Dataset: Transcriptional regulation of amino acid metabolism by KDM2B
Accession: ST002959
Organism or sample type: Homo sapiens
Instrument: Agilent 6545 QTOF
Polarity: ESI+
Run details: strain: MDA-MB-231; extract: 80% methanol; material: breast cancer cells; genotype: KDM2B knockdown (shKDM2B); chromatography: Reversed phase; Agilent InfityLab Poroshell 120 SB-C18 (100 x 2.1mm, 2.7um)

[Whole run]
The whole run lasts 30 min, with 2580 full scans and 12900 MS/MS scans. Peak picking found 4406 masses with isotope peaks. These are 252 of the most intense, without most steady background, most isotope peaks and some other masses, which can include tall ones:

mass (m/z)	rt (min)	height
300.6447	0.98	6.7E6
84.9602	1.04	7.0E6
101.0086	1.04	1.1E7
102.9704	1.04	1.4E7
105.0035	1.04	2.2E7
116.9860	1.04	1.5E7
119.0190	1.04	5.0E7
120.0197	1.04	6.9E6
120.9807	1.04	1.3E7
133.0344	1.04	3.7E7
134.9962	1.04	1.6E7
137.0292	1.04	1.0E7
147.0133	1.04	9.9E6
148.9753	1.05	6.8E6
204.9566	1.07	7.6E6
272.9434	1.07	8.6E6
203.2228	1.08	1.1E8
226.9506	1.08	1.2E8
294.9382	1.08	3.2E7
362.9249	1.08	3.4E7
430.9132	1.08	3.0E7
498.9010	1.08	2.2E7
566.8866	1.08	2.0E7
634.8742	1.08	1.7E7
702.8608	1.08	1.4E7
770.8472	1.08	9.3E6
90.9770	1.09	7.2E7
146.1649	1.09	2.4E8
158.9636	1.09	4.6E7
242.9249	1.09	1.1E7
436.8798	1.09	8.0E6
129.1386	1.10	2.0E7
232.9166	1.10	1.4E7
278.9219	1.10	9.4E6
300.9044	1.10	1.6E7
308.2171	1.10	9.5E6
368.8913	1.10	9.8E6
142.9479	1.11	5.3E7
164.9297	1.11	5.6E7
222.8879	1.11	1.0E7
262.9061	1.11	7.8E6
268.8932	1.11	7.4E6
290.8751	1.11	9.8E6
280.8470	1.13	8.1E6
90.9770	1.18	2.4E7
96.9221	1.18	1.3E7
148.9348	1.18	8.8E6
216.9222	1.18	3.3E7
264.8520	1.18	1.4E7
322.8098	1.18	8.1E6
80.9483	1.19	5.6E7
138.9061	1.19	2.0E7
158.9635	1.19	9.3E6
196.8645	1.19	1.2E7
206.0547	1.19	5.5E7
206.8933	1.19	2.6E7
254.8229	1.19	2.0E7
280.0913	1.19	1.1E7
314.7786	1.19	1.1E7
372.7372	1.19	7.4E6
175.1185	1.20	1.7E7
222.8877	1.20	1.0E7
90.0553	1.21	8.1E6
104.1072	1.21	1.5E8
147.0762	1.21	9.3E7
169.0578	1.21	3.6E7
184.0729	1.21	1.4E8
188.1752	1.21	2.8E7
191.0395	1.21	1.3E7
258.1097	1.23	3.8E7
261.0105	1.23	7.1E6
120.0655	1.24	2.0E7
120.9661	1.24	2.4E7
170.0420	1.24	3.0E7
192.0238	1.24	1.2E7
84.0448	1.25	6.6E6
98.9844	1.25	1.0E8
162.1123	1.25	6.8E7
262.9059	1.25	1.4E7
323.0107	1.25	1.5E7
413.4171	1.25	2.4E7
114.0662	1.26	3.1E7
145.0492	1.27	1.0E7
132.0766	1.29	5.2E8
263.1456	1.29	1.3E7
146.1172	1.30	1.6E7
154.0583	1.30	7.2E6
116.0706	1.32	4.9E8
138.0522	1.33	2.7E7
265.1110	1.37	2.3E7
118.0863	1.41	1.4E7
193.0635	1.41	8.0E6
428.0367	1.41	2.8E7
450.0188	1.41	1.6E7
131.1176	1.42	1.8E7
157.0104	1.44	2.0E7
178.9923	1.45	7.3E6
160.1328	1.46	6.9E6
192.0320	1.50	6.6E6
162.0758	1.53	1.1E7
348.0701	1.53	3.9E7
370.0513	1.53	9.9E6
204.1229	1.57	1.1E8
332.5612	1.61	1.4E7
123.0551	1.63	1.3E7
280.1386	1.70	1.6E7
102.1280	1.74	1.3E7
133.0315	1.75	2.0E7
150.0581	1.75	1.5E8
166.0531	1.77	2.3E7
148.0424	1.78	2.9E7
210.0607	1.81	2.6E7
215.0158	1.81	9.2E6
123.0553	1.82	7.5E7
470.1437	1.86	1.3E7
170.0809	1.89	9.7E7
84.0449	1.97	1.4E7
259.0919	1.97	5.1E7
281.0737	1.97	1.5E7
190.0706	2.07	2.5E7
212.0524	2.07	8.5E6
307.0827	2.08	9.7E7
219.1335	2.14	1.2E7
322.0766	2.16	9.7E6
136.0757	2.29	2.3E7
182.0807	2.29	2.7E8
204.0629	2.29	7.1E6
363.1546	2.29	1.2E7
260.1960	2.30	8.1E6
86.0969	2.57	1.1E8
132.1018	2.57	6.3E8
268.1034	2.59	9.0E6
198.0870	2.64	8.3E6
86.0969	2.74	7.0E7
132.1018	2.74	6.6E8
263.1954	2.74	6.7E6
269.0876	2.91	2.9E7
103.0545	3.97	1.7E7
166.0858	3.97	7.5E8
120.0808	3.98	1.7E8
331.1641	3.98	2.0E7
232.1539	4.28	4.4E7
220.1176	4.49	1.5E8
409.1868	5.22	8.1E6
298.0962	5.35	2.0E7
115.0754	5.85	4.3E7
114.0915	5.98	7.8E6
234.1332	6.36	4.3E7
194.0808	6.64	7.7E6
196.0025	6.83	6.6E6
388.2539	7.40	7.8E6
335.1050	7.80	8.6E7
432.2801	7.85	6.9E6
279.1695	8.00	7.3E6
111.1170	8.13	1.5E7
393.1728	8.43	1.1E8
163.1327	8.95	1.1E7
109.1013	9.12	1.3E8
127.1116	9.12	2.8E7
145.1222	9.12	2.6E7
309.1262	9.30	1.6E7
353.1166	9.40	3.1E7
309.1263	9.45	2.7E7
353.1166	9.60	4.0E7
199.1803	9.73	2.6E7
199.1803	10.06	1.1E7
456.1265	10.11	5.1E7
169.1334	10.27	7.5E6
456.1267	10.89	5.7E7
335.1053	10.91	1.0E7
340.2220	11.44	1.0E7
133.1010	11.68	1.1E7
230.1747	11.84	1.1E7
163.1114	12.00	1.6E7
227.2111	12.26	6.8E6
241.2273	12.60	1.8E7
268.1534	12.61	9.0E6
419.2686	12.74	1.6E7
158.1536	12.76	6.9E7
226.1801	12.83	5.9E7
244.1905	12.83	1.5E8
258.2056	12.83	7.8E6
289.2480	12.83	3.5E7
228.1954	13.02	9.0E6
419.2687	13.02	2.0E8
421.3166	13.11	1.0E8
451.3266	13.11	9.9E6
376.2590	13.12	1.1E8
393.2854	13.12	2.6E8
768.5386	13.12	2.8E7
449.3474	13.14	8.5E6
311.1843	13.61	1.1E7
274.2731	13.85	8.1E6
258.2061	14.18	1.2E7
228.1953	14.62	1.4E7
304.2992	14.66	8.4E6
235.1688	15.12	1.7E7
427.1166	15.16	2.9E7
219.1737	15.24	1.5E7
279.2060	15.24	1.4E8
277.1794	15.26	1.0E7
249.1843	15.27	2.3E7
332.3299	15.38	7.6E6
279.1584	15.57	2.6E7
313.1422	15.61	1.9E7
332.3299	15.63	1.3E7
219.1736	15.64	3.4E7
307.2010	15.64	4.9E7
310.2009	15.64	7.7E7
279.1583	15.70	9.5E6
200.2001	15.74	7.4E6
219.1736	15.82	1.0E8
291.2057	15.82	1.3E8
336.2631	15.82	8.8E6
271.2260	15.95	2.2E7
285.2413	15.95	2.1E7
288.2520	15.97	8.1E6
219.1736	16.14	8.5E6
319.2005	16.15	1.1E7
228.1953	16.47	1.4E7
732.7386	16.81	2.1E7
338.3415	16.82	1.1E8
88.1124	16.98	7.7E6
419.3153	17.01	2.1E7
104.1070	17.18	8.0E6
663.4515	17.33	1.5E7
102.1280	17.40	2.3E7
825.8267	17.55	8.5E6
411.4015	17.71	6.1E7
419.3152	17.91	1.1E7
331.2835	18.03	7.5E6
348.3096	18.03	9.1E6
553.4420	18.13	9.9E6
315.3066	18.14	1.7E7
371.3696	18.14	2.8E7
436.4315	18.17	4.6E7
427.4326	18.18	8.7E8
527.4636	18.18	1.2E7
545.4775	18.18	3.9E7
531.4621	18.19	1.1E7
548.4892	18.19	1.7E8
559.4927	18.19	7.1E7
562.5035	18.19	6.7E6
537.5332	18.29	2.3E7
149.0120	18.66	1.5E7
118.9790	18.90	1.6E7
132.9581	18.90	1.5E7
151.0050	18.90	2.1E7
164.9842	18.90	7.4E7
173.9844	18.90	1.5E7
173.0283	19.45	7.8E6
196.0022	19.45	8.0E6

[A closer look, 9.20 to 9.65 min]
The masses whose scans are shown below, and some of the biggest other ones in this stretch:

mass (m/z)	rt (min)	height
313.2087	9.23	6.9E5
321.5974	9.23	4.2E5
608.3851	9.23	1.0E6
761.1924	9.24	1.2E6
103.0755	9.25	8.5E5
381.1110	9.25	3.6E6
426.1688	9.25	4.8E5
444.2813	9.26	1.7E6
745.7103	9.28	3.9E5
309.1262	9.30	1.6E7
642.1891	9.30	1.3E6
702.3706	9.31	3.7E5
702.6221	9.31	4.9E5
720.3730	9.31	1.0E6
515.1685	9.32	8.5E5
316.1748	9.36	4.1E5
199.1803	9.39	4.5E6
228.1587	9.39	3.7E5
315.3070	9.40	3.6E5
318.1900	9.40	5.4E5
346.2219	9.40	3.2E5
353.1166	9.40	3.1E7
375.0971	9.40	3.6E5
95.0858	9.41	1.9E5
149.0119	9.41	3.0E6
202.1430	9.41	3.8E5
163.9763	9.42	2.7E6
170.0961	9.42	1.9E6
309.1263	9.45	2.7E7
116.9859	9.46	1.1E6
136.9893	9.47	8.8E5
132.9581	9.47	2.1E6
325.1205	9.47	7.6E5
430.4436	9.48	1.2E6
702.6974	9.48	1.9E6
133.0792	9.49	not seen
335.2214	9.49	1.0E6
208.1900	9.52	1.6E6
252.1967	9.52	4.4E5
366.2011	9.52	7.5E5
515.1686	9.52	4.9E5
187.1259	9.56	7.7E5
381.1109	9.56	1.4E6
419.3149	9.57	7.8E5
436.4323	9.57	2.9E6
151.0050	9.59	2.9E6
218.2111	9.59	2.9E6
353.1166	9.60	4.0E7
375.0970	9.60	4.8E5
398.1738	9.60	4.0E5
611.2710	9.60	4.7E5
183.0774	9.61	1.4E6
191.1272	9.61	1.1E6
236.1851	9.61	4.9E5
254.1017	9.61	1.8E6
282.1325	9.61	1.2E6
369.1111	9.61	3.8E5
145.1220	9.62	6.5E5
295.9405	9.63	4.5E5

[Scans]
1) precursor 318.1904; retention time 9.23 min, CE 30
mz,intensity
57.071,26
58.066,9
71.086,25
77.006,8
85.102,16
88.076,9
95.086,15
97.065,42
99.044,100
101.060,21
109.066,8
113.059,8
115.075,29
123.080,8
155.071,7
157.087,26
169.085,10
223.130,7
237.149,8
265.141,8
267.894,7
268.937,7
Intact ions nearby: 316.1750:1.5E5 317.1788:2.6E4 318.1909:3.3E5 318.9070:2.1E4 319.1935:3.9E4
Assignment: Ion C15H28NO6+, likely [M+NH4]+ of C15H24O6; structure open. Confidence 0.86.
Peak formulas, by exact mass:
  m/z 57.071 C4H9+
  m/z 71.086 C5H11+
  m/z 85.102 C6H13+
  m/z 95.086 C7H11+
  m/z 97.065 C6H9O+
  m/z 99.044 C5H7O2+
  m/z 101.060 C5H9O2+
  m/z 109.066 C7H9O+
  m/z 113.059 C6H9O2+
  m/z 115.075 C6H11O2+
  m/z 123.080 C8H11O+
  m/z 155.071 C8H11O3+
  m/z 157.087 C8H13O3+
  m/z 237.149 C14H21O3+

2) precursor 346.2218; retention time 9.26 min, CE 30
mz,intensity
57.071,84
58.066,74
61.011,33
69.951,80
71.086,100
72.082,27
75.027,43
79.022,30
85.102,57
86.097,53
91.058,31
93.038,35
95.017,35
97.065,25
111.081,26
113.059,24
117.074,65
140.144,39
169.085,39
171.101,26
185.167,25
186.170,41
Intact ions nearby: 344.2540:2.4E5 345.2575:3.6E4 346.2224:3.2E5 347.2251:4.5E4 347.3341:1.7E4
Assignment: Tentative composition C17H32NO6+. A better scan would help confirm this.

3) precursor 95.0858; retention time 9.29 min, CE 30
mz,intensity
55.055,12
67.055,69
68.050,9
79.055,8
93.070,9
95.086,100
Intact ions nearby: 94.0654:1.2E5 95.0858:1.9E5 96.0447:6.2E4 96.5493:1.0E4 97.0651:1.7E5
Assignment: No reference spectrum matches. No formula scored well. Neutral losses: C2H4 to 67.055. Low-mass fragments fit 93.070 C7H9+, 79.055 C6H7+.

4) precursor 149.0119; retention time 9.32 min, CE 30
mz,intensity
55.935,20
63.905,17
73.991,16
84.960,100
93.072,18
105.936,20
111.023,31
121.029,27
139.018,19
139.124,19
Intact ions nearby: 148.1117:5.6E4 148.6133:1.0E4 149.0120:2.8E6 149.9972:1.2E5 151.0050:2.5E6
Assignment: Reads as inorganic or metal-containing ion. A better scan would help confirm this. Confidence 0.78.

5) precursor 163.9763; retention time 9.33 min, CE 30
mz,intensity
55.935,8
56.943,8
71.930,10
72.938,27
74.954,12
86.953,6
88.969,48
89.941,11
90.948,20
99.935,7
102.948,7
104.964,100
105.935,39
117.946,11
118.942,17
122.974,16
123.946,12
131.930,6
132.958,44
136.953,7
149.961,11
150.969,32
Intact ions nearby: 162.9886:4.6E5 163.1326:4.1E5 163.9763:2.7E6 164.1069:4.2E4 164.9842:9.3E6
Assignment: Reads as inorganic or metal-containing ion. Confidence 0.80.

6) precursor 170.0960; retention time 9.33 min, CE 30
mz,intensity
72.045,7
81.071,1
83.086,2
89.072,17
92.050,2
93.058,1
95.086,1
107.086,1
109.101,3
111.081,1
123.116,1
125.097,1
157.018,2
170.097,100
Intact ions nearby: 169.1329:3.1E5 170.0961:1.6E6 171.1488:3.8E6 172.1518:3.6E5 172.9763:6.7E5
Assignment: Composition C12H12N+; not identified further.

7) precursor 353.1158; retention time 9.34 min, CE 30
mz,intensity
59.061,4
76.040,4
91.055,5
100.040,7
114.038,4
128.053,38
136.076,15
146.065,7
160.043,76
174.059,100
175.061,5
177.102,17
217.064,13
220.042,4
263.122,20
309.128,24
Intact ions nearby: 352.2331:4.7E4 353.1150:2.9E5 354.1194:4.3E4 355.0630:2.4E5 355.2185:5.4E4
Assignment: [M+H]+ of C16H20N2O5S; best candidate, uncertain: Benzylpenicilloic acid, CC1(C)SC(C(NC(=O)Cc2ccccc2)C(=O)O)NC1C(=O)O. Confidence 0.69. Class: Carboxylic acids and derivatives.
Candidates for C16H20N2O5S [M+H]+, with the chance of each:
  Benzylpenicilloic acid, CC1(C)SC(C(NC(=O)Cc2ccccc2)C(=O)O)NC1C(=O)O 0.69
  CC1(C)C(C(=O)O)N2C(=O)C(NC(=O)Cc3ccccc3)C2[SH]1O 0.07
  other 0.24
Peak formulas, by exact mass:
  m/z 59.061 C2H7N2+
  m/z 76.040 C2H6NO2+
  m/z 91.055 C7H7+
  m/z 100.040 C4H6NO2+
  m/z 114.038 C5H8NS+
  m/z 128.053 C6H10NS+
  m/z 136.076 C8H10NO+
  m/z 146.065 C6H12NOS+
  m/z 160.043 C6H10NO2S+
  m/z 174.059 C7H12NO2S+
  m/z 177.102 C10H13N2O+
  m/z 263.122 C14H19N2OS+ (C2H2O4 lost)
  m/z 309.128 C15H21N2O3S+ (CO2 lost)

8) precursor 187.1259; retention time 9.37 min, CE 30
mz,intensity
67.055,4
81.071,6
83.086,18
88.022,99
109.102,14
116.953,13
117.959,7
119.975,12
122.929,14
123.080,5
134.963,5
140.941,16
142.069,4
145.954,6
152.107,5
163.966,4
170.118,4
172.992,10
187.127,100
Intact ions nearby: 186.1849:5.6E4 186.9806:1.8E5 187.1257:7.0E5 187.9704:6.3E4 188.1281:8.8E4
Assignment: [M+H]+ of C9H18N2S; best candidate, uncertain: 3-cyclohexyl-1,1-dimethylthiourea, CN(C)C(=S)NC1CCCCC1. Confidence 0.60.
Candidates for C9H18N2S [M+H]+, with the chance of each:
  3-cyclohexyl-1,1-dimethylthiourea, CN(C)C(=S)NC1CCCCC1 0.60
  other 0.40
Peak formulas, by exact mass:
  m/z 67.055 C5H7+
  m/z 81.071 C6H9+
  m/z 83.086 C6H11+
  m/z 88.022 C3H6NS+ (C6H13N lost)
  m/z 109.102 C8H13+ (CH6N2S lost)
  m/z 142.069 C7H12NS+ (C2H7N lost)
  m/z 187.127 precursor

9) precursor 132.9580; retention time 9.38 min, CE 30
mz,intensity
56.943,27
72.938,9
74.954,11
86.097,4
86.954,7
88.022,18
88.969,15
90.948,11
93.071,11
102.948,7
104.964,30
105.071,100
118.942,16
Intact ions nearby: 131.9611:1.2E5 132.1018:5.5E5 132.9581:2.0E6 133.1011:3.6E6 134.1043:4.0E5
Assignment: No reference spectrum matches. No formula scored well. Neutral losses: CO to 104.964. The spectrum may be mixed.

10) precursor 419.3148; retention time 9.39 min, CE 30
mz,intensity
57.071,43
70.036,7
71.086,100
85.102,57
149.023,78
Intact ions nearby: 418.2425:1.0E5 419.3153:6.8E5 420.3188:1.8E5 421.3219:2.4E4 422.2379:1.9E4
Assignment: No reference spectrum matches. No formula scored well. Low-mass fragments fit 85.102 C6H13+, 71.086 C5H11+.

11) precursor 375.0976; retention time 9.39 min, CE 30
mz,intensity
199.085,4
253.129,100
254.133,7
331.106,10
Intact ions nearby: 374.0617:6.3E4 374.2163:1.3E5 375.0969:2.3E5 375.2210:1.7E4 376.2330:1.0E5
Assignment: Tentative composition C16H20N2NaO5S+. A better scan would help confirm this.

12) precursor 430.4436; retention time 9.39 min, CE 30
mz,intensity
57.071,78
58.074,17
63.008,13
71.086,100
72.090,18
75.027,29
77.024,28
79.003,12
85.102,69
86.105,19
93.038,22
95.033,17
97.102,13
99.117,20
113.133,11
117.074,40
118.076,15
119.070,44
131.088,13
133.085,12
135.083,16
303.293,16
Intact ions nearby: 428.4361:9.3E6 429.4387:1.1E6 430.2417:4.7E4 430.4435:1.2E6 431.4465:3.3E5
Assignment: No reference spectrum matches. No formula scored well. Low-mass fragments fit 119.070 C5H11O3+, 113.133 C8H17+, 99.117 C7H15+, 97.102 C7H13+, 85.102 C6H13+, 77.024 C2H5O3+, 71.086 C5H11+.

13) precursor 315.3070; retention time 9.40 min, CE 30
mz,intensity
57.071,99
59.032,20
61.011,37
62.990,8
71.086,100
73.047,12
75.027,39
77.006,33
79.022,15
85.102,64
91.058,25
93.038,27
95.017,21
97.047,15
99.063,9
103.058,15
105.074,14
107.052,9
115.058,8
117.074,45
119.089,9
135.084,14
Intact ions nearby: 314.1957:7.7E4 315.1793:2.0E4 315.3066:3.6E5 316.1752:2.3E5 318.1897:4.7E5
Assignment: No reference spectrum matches. No formula scored well. Low-mass fragments fit 85.102 C6H13+, 71.086 C5H11+.

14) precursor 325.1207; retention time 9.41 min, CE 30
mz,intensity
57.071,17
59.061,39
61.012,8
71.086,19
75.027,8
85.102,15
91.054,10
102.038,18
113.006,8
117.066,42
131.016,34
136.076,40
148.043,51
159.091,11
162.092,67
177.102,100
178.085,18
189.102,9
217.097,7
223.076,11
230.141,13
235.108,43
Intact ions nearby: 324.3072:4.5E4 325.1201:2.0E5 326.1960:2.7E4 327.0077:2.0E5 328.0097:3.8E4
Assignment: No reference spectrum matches. No formula scored well. Low-mass fragments fit 136.076 C8H10NO+, 117.066 C4H9N2O2+, 91.054 C7H7+, 85.102 C6H13+, 71.086 C5H11+.

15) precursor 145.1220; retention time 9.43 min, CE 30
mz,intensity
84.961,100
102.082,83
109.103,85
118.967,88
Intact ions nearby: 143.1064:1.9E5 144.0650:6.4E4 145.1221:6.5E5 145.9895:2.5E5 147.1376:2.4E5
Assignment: Composition C8H17O2+; not identified further. A better scan would help confirm this. Much of the strong signal is not assigned to this ion.

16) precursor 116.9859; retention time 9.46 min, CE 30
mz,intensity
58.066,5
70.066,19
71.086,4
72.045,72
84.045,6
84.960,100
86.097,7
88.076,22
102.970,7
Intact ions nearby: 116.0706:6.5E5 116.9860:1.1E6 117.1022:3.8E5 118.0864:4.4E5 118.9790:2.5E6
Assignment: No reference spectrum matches. No formula scored well. Neutral losses: CH4O to 84.960.

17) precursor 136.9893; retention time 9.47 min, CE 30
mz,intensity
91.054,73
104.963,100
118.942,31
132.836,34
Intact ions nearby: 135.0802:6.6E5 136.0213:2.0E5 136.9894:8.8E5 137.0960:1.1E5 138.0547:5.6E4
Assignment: Reads as inorganic or metal-containing ion. Confidence 0.65.

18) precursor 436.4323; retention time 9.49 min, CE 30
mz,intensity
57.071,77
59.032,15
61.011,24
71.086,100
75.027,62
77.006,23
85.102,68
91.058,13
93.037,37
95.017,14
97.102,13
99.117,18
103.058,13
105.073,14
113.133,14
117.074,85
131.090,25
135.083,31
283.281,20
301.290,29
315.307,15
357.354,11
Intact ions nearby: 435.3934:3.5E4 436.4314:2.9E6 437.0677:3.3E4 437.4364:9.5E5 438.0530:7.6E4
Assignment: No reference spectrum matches. No formula scored well. Low-mass fragments fit 113.133 C8H17+, 99.117 C7H15+, 97.102 C7H13+, 85.102 C6H13+, 71.086 C5H11+.

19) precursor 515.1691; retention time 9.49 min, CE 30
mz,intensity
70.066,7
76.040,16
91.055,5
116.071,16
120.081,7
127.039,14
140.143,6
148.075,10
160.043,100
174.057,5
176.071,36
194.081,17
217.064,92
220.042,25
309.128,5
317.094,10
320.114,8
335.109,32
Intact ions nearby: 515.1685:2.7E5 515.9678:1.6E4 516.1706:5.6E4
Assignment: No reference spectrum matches. Candidate ion formulas, none certain: C26H26F3N4O2S+ 0.16. Neutral losses: C6H12O6 to 335.109. Low-mass fragments fit 120.081 C8H10N+, 116.071 C5H10NO2+, 70.066 C4H8N+.

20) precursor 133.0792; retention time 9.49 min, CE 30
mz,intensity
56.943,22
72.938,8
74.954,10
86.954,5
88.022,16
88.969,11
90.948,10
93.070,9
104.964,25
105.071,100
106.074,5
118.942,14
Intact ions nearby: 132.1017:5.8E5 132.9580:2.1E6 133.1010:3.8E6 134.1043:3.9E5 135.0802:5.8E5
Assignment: Tentative composition C5H13N2S+. Much of the strong signal is not assigned to this ion.

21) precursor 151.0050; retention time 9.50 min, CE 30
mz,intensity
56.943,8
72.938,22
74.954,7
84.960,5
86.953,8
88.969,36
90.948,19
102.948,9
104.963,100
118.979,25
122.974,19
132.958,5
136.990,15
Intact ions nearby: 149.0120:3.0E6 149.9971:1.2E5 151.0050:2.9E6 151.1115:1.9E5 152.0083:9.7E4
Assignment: Reads as inorganic or metal-containing ion. Confidence 0.80.

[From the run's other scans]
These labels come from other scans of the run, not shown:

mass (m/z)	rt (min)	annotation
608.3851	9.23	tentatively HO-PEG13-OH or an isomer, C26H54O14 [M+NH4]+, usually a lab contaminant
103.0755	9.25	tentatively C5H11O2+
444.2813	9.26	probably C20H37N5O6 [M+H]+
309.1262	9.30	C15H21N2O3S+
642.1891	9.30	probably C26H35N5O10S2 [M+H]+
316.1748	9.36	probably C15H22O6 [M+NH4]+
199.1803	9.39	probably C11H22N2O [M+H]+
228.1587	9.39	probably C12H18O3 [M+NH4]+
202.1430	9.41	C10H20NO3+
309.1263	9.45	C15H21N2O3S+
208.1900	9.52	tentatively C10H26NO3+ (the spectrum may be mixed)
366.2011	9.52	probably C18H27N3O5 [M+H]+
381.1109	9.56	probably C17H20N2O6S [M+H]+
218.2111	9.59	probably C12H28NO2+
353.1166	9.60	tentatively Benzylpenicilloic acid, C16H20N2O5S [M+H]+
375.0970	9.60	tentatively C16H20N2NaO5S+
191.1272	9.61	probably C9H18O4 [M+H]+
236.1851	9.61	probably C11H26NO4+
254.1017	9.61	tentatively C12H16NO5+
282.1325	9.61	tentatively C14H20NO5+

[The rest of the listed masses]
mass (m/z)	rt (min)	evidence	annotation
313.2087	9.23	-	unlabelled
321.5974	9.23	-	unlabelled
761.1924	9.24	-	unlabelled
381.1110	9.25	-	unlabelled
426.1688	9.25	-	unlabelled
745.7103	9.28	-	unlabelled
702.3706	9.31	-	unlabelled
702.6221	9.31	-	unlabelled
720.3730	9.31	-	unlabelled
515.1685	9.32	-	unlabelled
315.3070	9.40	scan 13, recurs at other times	unlabelled (perhaps background, or a peak's tail)
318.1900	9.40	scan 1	probably C15H24O6 [M+NH4]+
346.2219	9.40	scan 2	tentatively C17H32NO6+
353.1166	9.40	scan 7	tentatively Benzylpenicilloic acid, C16H20N2O5S [M+H]+
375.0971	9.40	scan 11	tentatively C16H20N2NaO5S+
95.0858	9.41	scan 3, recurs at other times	unlabelled (perhaps background, or a peak's tail)
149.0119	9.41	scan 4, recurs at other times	probably an inorganic or metal-containing ion (perhaps background, or a peak's tail)
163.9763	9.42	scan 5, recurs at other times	probably an inorganic or metal-containing ion (perhaps background, or a peak's tail)
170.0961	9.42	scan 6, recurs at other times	probably C12H12N+ (perhaps background, or a peak's tail)
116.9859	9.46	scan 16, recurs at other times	unlabelled (perhaps background, or a peak's tail)
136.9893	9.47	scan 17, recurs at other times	probably an inorganic or metal-containing ion (perhaps background, or a peak's tail)
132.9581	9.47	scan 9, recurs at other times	unlabelled (perhaps background, or a peak's tail)
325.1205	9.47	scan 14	unlabelled
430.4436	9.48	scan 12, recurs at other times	unlabelled (perhaps background, or a peak's tail)
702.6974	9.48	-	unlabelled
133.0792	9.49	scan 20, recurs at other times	tentatively C5H13N2S+ (the spectrum may be mixed) (not in the survey scan, so doubtful) (perhaps background, or a peak's tail)
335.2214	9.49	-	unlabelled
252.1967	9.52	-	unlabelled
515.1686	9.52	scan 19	unlabelled
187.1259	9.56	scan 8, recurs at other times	tentatively 3-cyclohexyl-1,1-dimethylthiourea, C9H18N2S [M+H]+ (perhaps background, or a peak's tail)
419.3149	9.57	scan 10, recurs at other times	unlabelled (perhaps background, or a peak's tail)
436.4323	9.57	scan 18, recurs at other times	unlabelled (perhaps background, or a peak's tail)
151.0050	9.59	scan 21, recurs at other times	probably an inorganic or metal-containing ion (perhaps background, or a peak's tail)
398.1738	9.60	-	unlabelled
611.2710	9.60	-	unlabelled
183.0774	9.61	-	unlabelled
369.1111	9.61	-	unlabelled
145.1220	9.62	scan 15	probably C8H17O2+ (the spectrum may be mixed)
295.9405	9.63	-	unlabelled